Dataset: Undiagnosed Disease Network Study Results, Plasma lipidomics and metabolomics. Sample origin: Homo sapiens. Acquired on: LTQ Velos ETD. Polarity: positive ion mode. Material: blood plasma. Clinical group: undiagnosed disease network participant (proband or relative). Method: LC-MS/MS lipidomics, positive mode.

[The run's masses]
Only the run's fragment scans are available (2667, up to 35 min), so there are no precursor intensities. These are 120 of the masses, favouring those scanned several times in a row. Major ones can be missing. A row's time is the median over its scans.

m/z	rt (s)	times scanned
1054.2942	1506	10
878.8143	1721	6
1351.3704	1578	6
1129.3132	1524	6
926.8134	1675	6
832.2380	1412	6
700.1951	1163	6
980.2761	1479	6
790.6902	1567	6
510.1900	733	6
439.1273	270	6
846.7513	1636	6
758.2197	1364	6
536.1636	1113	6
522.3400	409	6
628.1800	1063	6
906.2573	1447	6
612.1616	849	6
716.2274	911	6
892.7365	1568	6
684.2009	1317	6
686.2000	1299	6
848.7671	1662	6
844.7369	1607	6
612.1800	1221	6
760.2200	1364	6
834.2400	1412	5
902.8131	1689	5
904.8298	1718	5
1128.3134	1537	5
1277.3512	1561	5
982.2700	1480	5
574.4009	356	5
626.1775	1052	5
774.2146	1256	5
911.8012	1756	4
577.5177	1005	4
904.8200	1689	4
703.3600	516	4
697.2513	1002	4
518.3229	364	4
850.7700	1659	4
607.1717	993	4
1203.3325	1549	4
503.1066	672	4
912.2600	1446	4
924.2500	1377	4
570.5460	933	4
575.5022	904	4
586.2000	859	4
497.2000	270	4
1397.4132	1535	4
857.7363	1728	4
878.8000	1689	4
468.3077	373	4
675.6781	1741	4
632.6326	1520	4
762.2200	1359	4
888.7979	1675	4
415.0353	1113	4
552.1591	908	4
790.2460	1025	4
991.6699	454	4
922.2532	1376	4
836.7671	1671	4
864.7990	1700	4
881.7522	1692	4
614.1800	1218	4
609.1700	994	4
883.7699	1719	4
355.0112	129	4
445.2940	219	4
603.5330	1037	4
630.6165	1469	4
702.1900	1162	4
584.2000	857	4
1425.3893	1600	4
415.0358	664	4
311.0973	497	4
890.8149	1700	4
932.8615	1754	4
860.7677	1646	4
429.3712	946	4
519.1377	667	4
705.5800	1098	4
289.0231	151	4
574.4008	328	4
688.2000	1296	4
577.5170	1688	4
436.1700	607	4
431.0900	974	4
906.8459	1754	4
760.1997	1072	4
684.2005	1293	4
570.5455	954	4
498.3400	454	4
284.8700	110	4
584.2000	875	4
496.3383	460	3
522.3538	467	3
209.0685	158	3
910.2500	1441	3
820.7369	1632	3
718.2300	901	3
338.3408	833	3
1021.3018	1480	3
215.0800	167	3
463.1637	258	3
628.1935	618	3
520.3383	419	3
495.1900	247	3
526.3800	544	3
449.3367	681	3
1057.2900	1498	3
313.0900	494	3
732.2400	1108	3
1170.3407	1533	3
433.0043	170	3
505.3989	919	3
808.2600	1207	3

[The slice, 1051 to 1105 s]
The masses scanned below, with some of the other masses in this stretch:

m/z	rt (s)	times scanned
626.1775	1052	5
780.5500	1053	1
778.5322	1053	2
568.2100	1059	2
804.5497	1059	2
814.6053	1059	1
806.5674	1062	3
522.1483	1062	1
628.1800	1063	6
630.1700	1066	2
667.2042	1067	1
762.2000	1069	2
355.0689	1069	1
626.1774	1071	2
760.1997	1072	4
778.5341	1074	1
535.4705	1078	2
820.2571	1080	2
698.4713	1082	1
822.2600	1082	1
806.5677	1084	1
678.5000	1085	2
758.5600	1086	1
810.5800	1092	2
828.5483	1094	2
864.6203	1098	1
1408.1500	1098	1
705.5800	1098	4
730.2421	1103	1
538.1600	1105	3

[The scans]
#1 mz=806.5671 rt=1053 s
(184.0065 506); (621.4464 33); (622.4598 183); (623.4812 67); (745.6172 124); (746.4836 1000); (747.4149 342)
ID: Ion C46H81NO8P+, likely [M+H]+ of C46H80NO8P; structure open. A better scan would help confirm this.

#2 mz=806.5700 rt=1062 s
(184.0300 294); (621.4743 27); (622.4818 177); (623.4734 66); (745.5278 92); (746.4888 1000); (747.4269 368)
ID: Probably PC 38:6, C46H80NO8P, as [M+H]+.

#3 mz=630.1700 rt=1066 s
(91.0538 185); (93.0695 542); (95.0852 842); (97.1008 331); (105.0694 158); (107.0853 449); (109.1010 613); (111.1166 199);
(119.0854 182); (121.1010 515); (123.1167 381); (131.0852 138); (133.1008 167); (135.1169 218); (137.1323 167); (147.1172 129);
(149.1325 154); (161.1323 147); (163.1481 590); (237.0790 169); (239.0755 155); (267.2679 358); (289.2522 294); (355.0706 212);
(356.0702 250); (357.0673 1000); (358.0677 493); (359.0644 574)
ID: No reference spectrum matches. No formula scored well. Fragments with one fitting formula: 163.1481 C12H19+, 121.1010 C9H13+, 109.1010 C8H13+, 95.0852 C7H11+, 93.0695 C7H9+.

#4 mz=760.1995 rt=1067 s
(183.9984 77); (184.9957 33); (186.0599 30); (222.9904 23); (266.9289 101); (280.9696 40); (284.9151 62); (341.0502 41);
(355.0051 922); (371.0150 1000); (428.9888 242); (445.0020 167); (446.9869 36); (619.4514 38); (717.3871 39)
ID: Reads as siloxane background ion. A better scan would help confirm this.

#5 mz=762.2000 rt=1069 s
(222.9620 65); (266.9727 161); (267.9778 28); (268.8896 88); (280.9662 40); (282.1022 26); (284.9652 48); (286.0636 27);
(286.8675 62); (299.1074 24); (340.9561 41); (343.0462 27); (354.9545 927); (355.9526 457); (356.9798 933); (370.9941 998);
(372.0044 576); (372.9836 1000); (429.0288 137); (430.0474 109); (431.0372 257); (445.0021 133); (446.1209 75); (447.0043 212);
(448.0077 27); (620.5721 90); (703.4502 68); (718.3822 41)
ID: Reads as siloxane background ion. A better scan would help confirm this.

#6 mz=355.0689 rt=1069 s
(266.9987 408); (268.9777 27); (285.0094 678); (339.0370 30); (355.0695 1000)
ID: Reads as siloxane background ion.

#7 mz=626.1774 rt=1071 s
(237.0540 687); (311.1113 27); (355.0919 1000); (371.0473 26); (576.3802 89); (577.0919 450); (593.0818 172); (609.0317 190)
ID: Reads as siloxane background ion. A better scan would help confirm this.

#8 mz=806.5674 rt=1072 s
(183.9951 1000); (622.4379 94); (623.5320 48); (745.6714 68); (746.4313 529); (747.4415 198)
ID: Ion C46H81NO8P+, likely [M+H]+ of C46H80NO8P; structure open. Likely class: Glycerophospholipids. A better scan would help confirm this.

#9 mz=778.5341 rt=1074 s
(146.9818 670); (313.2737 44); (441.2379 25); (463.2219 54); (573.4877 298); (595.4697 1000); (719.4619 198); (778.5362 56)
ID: Fragment formulas: 719.4619 C39H69NaO8P+, 573.4877 C37H65O4+, 146.9818 C2H5NaO4P+. Tentative composition C42H78NNaO8P+.

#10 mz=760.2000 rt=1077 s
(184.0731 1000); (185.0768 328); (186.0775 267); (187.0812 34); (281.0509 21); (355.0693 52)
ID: Reads as siloxane background ion. A better scan would help confirm this.

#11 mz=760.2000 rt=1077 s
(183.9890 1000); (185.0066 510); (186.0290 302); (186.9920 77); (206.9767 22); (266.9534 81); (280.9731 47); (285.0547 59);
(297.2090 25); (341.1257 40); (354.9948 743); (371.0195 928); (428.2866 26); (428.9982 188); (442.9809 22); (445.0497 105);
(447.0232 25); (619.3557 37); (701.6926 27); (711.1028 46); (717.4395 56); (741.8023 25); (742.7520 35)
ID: Reads as siloxane background ion. A better scan would help confirm this.

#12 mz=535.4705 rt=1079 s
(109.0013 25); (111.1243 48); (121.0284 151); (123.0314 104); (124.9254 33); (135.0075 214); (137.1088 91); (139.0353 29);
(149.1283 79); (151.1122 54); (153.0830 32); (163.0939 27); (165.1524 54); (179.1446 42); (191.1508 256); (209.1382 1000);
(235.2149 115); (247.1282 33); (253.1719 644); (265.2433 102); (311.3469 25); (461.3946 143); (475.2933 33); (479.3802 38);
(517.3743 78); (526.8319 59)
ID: The ion is C34H63O4+. A better scan would help confirm this. Much of the strong signal is not assigned to this ion.

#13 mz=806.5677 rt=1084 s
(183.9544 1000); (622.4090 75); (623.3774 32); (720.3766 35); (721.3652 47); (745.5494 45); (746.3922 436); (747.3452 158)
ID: Tentative composition C46H81NO8P+. A better scan would help confirm this.

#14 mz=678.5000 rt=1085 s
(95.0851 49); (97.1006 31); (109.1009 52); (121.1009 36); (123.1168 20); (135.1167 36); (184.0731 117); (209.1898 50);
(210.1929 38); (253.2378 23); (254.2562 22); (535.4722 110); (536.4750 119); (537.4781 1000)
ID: Tentative composition C44H69ClNO2+. A better scan would help confirm this.

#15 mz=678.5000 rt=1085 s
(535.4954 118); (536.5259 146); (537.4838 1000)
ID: Tentative composition C44H69ClNO2+. A better scan would help confirm this.

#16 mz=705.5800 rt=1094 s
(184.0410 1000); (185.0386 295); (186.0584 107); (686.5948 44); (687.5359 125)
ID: Tentative composition C40H82O7P+. A better scan would help confirm this. Much of the strong signal is not assigned to this ion.

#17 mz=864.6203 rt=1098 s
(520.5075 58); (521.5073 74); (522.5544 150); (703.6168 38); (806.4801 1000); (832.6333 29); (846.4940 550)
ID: Tentative composition C46H88NO13+. The selected precursor is its M+2 isotope peak.

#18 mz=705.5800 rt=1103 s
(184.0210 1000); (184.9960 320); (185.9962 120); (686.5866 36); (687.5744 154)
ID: Tentative composition C40H82O7P+. A better scan would help confirm this. Much of the strong signal is not assigned to this ion.

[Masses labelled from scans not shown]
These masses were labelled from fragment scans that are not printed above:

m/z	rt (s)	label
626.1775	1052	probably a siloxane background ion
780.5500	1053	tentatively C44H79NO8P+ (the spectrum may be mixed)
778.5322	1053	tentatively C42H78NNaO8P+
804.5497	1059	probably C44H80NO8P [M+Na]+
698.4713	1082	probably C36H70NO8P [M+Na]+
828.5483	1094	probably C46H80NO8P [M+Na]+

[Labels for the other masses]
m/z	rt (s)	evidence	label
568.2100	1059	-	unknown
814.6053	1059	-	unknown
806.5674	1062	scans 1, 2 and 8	likely PC 38:6, C46H80NO8P [M+H]+
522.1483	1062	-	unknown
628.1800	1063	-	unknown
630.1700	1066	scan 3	unknown
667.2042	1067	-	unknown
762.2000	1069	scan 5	probably a siloxane background ion
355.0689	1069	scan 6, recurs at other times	probably a siloxane background ion (perhaps background, or a peak's tail)
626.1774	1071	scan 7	probably a siloxane background ion
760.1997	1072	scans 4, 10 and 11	probably a siloxane background ion
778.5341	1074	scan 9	tentatively C42H78NNaO8P+
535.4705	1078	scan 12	probably C34H63O4+ (the spectrum may be mixed)
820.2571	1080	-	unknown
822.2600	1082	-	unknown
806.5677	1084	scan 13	tentatively C46H81NO8P+
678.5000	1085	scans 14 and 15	tentatively C44H69ClNO2+
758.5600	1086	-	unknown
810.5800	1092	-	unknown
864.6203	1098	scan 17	perhaps an isotope peak of C46H88NO13+
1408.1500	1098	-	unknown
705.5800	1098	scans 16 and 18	tentatively C40H82O7P+ (the spectrum may be mixed)
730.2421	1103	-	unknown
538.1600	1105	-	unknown